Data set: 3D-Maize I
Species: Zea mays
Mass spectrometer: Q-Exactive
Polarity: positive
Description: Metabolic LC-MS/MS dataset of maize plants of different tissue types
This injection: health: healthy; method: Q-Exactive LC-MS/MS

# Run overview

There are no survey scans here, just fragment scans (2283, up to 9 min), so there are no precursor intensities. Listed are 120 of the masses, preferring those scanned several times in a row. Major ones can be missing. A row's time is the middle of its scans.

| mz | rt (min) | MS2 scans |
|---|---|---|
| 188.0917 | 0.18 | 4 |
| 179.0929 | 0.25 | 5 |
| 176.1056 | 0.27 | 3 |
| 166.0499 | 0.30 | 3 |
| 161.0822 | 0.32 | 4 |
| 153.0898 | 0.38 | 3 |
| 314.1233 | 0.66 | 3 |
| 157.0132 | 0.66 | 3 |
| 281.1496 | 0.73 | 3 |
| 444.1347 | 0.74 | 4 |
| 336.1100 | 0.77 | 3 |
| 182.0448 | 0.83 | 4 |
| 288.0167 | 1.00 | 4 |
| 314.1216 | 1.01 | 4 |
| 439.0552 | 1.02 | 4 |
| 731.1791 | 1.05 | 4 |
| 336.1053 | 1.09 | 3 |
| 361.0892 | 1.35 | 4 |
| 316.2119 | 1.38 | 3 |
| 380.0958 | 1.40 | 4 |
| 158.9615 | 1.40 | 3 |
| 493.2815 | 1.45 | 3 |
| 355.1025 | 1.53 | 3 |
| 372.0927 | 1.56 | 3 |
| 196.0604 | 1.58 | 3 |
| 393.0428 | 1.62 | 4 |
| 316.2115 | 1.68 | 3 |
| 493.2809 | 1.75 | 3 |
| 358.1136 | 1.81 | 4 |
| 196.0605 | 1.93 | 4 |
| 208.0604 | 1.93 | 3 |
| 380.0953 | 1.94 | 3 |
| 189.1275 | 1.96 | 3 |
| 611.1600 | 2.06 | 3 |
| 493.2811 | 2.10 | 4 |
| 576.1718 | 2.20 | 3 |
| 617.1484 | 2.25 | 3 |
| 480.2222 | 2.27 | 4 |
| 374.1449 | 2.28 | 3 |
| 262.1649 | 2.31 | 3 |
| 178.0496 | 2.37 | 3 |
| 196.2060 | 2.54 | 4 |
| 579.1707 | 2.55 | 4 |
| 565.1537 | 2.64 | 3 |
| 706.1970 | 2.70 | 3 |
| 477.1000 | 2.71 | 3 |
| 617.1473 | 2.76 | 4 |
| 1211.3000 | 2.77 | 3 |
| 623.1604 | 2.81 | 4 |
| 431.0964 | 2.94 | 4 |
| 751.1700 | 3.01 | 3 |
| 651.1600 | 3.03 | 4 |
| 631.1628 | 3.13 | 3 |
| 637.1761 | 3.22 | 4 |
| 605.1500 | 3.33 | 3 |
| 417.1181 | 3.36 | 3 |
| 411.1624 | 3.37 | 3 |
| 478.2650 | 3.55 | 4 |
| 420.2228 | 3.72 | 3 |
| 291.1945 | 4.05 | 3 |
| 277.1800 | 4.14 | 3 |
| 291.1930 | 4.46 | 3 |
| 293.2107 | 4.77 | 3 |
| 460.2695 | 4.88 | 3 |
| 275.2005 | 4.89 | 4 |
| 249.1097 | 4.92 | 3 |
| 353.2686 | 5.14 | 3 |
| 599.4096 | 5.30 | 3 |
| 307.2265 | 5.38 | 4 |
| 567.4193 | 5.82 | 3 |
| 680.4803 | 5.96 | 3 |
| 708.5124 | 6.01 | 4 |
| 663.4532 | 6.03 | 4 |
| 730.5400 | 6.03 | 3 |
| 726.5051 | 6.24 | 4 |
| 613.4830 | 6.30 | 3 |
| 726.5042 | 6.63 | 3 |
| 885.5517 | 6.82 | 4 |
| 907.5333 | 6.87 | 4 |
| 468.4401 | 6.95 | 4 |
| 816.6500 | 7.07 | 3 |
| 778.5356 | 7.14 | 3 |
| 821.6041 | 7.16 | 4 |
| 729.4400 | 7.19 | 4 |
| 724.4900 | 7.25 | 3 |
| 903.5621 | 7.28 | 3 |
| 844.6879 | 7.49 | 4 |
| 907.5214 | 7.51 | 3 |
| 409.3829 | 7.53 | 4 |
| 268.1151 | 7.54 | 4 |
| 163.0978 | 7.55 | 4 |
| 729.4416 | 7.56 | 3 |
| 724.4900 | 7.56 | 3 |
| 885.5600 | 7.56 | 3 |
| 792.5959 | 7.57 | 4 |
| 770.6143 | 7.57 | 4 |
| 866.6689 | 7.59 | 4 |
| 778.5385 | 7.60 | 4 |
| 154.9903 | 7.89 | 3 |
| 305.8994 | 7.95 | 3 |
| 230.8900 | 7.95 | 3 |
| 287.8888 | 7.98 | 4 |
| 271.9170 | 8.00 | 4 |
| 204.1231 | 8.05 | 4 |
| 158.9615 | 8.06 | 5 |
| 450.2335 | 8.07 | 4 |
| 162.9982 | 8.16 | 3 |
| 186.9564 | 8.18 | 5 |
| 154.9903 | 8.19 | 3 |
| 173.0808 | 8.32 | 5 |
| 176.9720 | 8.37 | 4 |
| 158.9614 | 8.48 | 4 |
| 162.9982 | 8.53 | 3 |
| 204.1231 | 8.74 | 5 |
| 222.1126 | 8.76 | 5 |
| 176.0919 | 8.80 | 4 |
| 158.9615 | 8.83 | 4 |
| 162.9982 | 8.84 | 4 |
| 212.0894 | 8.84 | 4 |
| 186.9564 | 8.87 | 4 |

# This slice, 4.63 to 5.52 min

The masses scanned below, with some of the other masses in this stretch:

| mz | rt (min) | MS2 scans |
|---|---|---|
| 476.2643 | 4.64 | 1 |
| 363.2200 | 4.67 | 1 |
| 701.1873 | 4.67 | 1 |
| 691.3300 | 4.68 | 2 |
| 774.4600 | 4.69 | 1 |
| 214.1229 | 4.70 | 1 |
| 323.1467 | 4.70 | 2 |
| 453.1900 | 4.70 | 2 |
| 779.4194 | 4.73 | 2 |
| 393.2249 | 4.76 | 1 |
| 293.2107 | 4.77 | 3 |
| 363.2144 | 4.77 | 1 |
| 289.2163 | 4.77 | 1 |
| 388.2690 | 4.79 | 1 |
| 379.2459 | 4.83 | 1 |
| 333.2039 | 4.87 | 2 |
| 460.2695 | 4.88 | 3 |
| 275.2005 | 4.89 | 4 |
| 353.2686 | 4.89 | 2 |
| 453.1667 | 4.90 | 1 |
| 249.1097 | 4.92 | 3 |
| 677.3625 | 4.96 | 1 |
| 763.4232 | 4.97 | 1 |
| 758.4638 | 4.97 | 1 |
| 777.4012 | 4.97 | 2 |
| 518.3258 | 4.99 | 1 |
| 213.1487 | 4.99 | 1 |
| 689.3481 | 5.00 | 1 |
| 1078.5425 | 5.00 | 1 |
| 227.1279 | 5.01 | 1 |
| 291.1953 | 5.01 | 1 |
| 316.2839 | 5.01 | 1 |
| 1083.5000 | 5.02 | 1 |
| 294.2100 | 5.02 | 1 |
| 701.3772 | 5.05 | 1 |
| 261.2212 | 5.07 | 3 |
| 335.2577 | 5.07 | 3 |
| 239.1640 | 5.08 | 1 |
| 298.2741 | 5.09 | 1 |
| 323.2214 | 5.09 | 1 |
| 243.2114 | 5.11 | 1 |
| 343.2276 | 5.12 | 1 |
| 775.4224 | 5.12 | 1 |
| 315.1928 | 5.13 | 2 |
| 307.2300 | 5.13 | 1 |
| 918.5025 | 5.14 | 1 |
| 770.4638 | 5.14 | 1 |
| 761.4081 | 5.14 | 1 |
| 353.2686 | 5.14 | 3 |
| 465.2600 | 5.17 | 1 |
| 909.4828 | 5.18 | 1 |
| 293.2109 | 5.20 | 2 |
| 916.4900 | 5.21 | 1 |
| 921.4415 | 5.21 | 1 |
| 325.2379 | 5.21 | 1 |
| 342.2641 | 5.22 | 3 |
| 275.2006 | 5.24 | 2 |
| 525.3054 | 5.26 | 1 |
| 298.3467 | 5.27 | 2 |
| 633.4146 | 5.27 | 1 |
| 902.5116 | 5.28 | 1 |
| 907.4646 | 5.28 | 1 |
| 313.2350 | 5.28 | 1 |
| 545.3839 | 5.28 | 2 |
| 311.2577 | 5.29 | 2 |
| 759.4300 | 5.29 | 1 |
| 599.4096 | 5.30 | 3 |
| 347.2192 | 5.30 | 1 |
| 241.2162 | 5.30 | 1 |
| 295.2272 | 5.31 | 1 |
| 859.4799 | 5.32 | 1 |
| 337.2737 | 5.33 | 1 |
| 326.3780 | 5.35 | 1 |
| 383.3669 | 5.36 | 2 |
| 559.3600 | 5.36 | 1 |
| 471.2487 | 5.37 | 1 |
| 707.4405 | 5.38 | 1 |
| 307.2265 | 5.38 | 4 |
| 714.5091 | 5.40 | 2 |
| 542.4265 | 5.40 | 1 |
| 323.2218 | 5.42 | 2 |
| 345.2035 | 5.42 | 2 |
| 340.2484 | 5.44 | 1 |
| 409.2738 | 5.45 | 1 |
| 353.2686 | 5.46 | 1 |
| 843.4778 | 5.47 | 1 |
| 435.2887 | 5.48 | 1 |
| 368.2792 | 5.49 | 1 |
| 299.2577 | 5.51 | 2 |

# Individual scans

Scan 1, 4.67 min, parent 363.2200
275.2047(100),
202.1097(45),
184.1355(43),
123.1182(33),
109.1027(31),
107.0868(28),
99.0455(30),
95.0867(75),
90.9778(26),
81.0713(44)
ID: No confident match or formula.

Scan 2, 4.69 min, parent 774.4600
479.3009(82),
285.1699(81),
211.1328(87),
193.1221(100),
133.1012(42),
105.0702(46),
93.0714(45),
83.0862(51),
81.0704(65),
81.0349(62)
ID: Tentative composition C39H68NO14+.
Annotated peaks: 81.0704 = C6H9+ | 83.0862 = C6H11+ | 105.0702 = C8H9+ | 133.1012 = C10H13+ | 193.1221 = C12H17O2+ | 211.1328 = C12H19O3+ | 285.1699 = C15H25O5+ | 479.3009 = C27H43O7+

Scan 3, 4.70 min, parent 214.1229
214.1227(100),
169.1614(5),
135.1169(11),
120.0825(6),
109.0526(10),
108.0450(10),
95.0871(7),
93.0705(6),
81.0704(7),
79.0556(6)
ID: Ion C14H16NO+, likely [M+H]+ of C14H15NO; structure open.

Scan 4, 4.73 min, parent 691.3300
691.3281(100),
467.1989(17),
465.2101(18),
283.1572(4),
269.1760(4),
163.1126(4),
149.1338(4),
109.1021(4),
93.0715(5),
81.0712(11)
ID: The ion is C34H52NaO13+. Another ion of the same compound would help confirm this.

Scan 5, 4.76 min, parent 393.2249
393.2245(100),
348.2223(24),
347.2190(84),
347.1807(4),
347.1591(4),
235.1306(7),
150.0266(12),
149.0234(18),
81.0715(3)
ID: Ion C20H34NaO6+, likely [M+Na]+ of C20H34O6; structure open.
Annotated peaks: 149.0234 = C8H5O3+ | 235.1306 = C12H20NaO3+ loss of C8H14O3 | 347.2190 = C19H32NaO4+ loss of CH2O2 | 393.2245 = C20H34NaO6+ precursor

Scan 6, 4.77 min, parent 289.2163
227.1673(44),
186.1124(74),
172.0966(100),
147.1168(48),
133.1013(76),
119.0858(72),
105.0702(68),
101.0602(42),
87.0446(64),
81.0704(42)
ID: Small ions: 147.1168 C11H15+, 133.1013 C10H13+, 119.0858 C9H11+, 105.0702 C8H9+, 101.0602 C5H9O2+, 87.0446 C4H7O2+, 81.0704 C6H9+.

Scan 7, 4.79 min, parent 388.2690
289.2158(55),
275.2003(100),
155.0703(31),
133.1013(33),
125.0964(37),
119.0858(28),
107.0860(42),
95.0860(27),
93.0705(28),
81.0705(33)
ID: Appears at about the same time as scan 5, and together they fit one molecule, C20H34O6, as [M+Na]+ there and [M+NH4]+ here. The ion is then C20H38NO6+.
Annotated peaks: 81.0705 = C6H9+ | 93.0705 = C7H9+ | 95.0860 = C7H11+ | 107.0860 = C8H11+ | 119.0858 = C9H11+ | 125.0964 = C8H13O+ | 133.1013 = C10H13+ | 155.0703 = C8H11O3+ | 275.2003 = C18H27O2+ | 289.2158 = C19H29O2+

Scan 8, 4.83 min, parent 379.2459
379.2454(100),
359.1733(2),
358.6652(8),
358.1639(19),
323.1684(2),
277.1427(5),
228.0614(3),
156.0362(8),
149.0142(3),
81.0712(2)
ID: The ion is C20H36NaO5+. Another ion of the same compound would help confirm this.

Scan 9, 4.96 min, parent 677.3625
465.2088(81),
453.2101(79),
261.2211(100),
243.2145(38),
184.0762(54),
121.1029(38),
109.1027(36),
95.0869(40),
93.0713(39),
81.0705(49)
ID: Small ions: 81.0705 C6H9+.

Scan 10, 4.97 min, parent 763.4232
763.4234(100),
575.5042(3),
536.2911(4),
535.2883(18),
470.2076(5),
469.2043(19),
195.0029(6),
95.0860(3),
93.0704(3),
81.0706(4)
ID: Small ions: 95.0860 C7H11+, 93.0704 C7H9+, 81.0706 C6H9+.

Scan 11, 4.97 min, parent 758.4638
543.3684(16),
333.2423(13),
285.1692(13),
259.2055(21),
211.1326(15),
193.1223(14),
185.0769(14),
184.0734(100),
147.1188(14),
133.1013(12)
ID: Small ions: 133.1013 C10H13+.

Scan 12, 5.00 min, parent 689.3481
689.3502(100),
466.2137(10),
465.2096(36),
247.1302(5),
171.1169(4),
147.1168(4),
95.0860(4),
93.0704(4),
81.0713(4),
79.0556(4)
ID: Tentative composition C35H54NaO12+. Another ion of the same compound would help confirm this.
Annotated peaks: 93.0704 = C7H9+ | 95.0860 = C7H11+ | 147.1168 = C11H15+ | 171.1169 = C13H15+ | 247.1302 = C13H20NaO3+ | 465.2096 = C22H34NaO9+ | 689.3502 = C35H54NaO12+ precursor

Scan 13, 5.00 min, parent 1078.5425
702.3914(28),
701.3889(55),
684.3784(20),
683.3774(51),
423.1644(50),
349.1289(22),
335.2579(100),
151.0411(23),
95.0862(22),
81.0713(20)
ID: Tentative composition C51H84NO23+.
Annotated peaks: 95.0862 = C7H11+ | 335.2579 = C21H35O3+ | 349.1289 = C18H21O7+ | 423.1644 = C21H27O9+ | 683.3774 = C31H57NO15+• | 701.3889 = C39H57O11+ | 702.3914 = C31H60NO16+

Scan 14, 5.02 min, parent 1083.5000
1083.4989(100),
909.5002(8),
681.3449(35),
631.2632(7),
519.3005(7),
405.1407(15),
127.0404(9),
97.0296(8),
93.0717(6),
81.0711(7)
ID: Tentative composition C51H80NaO23+.
Annotated peaks: 97.0296 = C5H5O2+ | 405.1407 = C17H25O11+ | 519.3005 = C22H47O13+ | 631.2632 = C29H43O15+ | 681.3449 = C33H54NaO13+ | 909.5002 = C49H74NaO14+ loss of C2H6O9 | 1083.4989 = C51H80NaO23+ precursor

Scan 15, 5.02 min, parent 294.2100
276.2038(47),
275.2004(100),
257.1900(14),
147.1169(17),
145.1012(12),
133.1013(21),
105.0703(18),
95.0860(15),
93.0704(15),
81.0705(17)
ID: Small ions: 93.0704 C7H9+, 81.0705 C6H9+.

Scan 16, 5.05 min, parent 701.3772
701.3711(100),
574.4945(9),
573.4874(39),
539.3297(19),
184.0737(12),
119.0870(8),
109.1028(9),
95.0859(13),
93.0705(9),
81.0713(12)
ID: Small ions: 95.0859 C7H11+, 93.0705 C7H9+.

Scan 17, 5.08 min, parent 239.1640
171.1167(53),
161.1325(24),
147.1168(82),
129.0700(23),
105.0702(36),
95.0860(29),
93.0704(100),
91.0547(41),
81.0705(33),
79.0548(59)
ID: Ion C14H23O3+, likely [M+H]+ of C14H22O3; structure open.
Annotated peaks: 79.0548 = C6H7+ loss of C8H16O3 | 81.0705 = C6H9+ loss of C8H14O3 | 91.0547 = C7H7+ loss of C7H16O3 | 93.0704 = C7H9+ loss of C7H14O3 | 95.0860 = C7H11+ loss of C7H12O3 | 105.0702 = C8H9+ loss of C6H14O3 | 129.0700 = C10H9+ | 147.1168 = C11H15+ loss of C3H8O3 | 161.1325 = C12H17+ loss of C2H6O3 | 171.1167 = C13H15+

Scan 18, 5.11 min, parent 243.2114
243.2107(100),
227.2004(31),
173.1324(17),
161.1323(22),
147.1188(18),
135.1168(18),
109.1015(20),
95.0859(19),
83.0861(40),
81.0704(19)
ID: Tentative composition C18H27+.
Annotated peaks: 81.0704 = C6H9+ loss of C12H18 | 83.0861 = C6H11+ loss of C12H16 | 95.0859 = C7H11+ loss of C11H16 | 109.1015 = C8H13+ loss of C10H14 | 135.1168 = C10H15+ loss of C8H12 | 161.1323 = C12H17+ loss of C6H10 | 173.1324 = C13H17+ loss of C5H10 | 243.2107 = C18H27+ precursor

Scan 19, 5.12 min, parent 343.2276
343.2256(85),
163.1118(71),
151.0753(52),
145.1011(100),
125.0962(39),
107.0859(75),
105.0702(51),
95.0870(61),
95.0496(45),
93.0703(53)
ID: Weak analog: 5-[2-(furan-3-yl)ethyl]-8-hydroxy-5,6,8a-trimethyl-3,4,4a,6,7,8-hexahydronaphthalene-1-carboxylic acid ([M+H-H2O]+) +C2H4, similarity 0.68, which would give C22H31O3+. Ranked ion formulas (unconfirmed): C22H31O3+ 0.58. Assuming C22H31O3+: fragment formulas: 163.1118 C11H15O+, 151.0753 C9H11O2+, 145.1011 C11H13+, 125.0962 C8H13O+, 107.0859 C8H11+, 105.0702 C8H9+, 95.0496 C6H7O+, 93.0703 C7H9+.

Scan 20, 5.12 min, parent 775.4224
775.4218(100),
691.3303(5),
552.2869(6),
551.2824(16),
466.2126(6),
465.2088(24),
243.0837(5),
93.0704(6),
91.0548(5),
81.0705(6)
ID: Small ions: 93.0704 C7H9+, 91.0548 C7H7+, 81.0705 C6H9+.

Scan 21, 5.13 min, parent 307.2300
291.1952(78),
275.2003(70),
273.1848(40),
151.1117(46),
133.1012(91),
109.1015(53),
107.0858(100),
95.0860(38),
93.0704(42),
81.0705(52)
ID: Small ions: 107.0858 C8H11+, 95.0860 C7H11+, 93.0704 C7H9+, 81.0705 C6H9+.

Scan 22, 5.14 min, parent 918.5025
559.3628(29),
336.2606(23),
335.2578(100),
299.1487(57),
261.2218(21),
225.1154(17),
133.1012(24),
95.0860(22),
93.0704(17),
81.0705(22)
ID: Ion C45H76NO18+, likely [M+NH4]+ of C45H72O18; structure open.
Annotated peaks: 81.0705 = C6H9+ | 93.0704 = C7H9+ | 95.0860 = C7H11+ | 133.1012 = C10H13+ | 225.1154 = C15H15NO+• | 261.2218 = C18H29O+ | 299.1487 = C15H23O6+ | 335.2578 = C21H35O3+ | 559.3628 = C33H51O7+

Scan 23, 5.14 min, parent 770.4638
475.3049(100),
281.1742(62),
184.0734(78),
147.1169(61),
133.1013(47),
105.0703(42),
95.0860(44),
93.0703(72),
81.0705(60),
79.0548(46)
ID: Small ions: 147.1169 C11H15+, 133.1013 C10H13+, 105.0703 C8H9+, 95.0860 C7H11+, 93.0703 C7H9+, 81.0705 C6H9+, 79.0548 C6H7+.

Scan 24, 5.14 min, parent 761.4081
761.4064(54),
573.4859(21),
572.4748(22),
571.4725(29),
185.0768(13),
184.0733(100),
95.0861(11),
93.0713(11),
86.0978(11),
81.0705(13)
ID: Small ions: 95.0861 C7H11+, 81.0705 C6H9+.

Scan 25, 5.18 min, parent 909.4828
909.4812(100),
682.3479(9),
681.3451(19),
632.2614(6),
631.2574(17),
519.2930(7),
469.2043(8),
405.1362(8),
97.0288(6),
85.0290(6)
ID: Tentative composition C45H74NaO17+.
Annotated peaks: 85.0290 = C4H5O2+ | 97.0288 = C5H5O2+ | 519.2930 = C27H44NaO8+ | 631.2574 = C27H44NaO15+ | 681.3451 = C33H54NaO13+ | 909.4812 = C45H74NaO17+ precursor

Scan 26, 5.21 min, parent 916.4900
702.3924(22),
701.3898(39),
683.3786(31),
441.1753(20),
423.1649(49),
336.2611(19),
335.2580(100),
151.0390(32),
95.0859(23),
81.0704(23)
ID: Tentative composition C45H74NO18+.
Annotated peaks: 81.0704 = C6H9+ | 95.0859 = C7H11+ | 151.0390 = C8H7O3+ | 335.2580 = C21H35O3+ | 423.1649 = C21H27O9+ | 441.1753 = C21H29O10+ | 702.3924 = C31H60NO16+

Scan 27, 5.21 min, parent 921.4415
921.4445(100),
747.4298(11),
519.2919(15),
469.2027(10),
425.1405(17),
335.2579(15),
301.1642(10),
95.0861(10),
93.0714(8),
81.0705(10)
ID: Small ions: 95.0861 C7H11+, 81.0705 C6H9+.

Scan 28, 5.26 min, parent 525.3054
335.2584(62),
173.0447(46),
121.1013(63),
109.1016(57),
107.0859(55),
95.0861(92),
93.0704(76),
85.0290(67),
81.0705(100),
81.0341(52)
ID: Ranked ion formulas (unconfirmed): C28H45O9+ 0.84. Assuming C28H45O9+: fragment formulas: 335.2584 C21H35O3+, 173.0447 C7H9O5+, 109.1016 C8H13+, 107.0859 C8H11+, 95.0861 C7H11+, 93.0704 C7H9+, 85.0290 C4H5O2+, 81.0705 C6H9+, 81.0341 C5H5O+.

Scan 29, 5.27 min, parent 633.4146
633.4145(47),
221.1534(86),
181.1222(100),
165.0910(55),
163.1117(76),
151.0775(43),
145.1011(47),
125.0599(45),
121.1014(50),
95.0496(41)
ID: Tentative composition C40H57O6+.
Annotated peaks: 95.0496 = C6H7O+ | 125.0599 = C7H9O2+ | 145.1011 = C11H13+ | 163.1117 = C11H15O+ | 165.0910 = C10H13O2+ | 181.1222 = C11H17O2+ | 221.1534 = C14H21O2+ | 633.4145 = C40H57O6+ precursor

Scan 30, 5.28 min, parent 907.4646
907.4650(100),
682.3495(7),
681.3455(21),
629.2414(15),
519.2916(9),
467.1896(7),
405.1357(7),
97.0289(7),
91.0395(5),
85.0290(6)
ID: Ion C45H72NaO17+, likely [M+Na]+ of C45H72O17; structure open.
Annotated peaks: 85.0290 = C4H5O2+ | 91.0395 = C3H7O3+ | 97.0289 = C5H5O2+ | 405.1357 = C24H21O6+ | 467.1896 = C21H32NaO10+ | 629.2414 = C27H42NaO15+ | 681.3455 = C33H54NaO13+ | 907.4650 = C45H72NaO17+ precursor

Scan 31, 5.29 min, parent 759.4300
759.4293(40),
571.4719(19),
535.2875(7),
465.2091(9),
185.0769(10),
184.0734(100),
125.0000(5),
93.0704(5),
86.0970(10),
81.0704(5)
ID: Small ions: 93.0704 C7H9+, 86.0970 C5H12N+.

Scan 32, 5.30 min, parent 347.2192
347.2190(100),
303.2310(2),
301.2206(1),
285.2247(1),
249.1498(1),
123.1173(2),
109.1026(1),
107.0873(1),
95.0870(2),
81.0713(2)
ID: Ion C19H32NaO4+, likely [M+Na]+ of C19H32O4; structure open.

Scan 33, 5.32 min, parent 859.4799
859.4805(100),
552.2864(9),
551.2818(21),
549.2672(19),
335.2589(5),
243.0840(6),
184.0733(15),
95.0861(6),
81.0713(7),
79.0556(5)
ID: Small ions: 95.0861 C7H11+.

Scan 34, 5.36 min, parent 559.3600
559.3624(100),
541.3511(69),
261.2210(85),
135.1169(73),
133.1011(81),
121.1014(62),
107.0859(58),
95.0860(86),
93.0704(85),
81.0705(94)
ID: Losses from the precursor: H2O to 541.3511. Small ions: 135.1169 C10H15+, 133.1011 C10H13+, 107.0859 C8H11+, 95.0860 C7H11+, 93.0704 C7H9+, 81.0705 C6H9+.

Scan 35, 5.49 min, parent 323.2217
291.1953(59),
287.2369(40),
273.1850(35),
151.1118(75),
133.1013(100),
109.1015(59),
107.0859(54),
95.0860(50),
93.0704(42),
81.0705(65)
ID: The ion is C19H31O4+.
Annotated peaks: 81.0705 = C6H9+ | 93.0704 = C7H9+ | 95.0860 = C7H11+ | 107.0859 = C8H11+ | 109.1015 = C8H13+ | 133.1013 = C10H13+ loss of C9H18O4 | 151.1118 = C10H15O+ loss of C9H16O3 | 273.1850 = C18H25O2+ | 291.1953 = C18H27O3+ loss of CH4O

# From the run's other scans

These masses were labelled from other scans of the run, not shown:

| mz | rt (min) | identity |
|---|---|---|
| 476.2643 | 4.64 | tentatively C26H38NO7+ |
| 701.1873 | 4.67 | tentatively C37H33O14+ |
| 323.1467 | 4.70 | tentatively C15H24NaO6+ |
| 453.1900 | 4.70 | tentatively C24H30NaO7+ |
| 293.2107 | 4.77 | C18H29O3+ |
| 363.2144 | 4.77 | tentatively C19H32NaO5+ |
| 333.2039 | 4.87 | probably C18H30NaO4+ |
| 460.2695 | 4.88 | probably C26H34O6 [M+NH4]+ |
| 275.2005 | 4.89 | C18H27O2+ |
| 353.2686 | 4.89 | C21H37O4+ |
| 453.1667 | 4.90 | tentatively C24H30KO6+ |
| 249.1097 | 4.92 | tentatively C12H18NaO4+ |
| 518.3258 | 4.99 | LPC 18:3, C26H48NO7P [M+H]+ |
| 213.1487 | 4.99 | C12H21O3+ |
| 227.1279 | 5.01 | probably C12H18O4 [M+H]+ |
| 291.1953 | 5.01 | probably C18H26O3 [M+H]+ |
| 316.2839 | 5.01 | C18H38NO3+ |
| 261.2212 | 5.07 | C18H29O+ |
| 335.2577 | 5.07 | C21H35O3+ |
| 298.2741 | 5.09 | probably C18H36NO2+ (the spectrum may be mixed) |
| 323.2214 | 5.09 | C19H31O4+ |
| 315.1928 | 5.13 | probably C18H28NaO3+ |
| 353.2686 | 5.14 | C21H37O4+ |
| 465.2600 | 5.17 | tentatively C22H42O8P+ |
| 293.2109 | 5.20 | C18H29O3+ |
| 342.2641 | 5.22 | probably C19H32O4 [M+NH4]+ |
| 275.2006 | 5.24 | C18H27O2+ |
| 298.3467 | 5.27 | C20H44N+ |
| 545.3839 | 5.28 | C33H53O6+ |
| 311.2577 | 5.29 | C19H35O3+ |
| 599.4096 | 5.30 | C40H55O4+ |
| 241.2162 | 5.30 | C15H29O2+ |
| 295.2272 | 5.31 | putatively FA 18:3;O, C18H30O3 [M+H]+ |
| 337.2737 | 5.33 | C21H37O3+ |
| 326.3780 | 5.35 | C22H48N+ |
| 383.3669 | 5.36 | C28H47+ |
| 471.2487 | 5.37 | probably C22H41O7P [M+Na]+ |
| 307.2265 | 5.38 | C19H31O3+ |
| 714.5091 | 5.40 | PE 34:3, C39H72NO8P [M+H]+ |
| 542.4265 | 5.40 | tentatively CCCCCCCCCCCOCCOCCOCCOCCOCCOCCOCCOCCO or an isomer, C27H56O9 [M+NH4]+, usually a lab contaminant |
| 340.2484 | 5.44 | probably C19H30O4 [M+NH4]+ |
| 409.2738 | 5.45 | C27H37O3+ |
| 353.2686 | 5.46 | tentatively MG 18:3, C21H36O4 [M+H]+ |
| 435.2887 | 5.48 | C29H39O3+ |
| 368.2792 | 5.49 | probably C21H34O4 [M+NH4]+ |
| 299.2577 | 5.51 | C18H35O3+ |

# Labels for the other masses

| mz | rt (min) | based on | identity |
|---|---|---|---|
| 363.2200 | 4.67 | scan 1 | unlabelled |
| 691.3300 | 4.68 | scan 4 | probably C34H52NaO13+ |
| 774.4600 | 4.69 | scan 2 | tentatively C39H68NO14+ |
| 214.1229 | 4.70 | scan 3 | probably C14H15NO [M+H]+ |
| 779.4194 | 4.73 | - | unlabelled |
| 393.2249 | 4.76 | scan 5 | probably C20H34O6 [M+Na]+ |
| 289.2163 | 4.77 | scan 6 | unlabelled |
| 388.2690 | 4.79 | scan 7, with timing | probably [M+NH4]+ of the molecule that gives 393.2249 (C20H34O6) |
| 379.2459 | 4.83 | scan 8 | probably C20H36NaO5+ |
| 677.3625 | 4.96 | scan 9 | unlabelled |
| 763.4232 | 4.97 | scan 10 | unlabelled |
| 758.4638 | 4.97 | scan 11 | unlabelled |
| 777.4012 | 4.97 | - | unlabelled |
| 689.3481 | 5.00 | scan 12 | tentatively C35H54NaO12+ |
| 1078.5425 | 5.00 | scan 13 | tentatively C51H84NO23+ |
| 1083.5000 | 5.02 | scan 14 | tentatively C51H80NaO23+ |
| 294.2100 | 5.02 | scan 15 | unlabelled |
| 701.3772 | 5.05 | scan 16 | unlabelled |
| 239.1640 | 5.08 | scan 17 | probably C14H22O3 [M+H]+ |
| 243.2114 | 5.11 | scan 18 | tentatively C18H27+ |
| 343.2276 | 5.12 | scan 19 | unlabelled |
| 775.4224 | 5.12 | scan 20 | unlabelled |
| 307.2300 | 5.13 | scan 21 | unlabelled |
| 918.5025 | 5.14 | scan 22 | probably C45H72O18 [M+NH4]+ |
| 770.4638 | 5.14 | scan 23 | unlabelled |
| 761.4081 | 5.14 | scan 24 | unlabelled |
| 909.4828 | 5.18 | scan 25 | tentatively C45H74NaO17+ |
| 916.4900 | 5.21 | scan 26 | tentatively C45H74NO18+ |
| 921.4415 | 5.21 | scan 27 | unlabelled |
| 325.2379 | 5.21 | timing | probably [M+H]+ of the molecule that gives 342.2641 (C19H32O4) |
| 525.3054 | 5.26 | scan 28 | unlabelled |
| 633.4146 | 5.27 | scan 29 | tentatively C40H57O6+ |
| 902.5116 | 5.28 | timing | probably [M+NH4]+ of the molecule that gives 907.4646 (C45H72O17) |
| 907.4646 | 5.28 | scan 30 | probably C45H72O17 [M+Na]+ |
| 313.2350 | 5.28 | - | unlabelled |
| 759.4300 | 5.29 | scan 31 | unlabelled |
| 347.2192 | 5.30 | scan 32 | probably C19H32O4 [M+Na]+ |
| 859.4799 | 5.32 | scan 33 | unlabelled |
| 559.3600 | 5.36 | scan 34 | unlabelled |
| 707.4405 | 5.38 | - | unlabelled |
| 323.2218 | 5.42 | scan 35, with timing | probably [M+H]+ of the molecule that gives 340.2484 (C19H30O4) |
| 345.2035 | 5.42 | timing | probably [M+Na]+ of the molecule that gives 340.2484 (C19H30O4) |
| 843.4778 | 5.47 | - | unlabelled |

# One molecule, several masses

- At 4.76 min, 2 masses probably come from one molecule, C20H34O6: 393.2249 [M+Na]+ and 388.2690 [M+NH4]+.
- At 5.22 min, 2 masses probably come from one molecule, C19H32O4: 342.2641 [M+NH4]+ and 325.2379 [M+H]+.
- At 5.28 min, 2 masses probably come from one molecule, C45H72O17: 907.4646 [M+Na]+ and 902.5116 [M+NH4]+.
- At 5.44 min, 3 masses probably come from one molecule, C19H30O4: 340.2484 [M+NH4]+, 323.2218 [M+H]+ and 345.2035 [M+Na]+.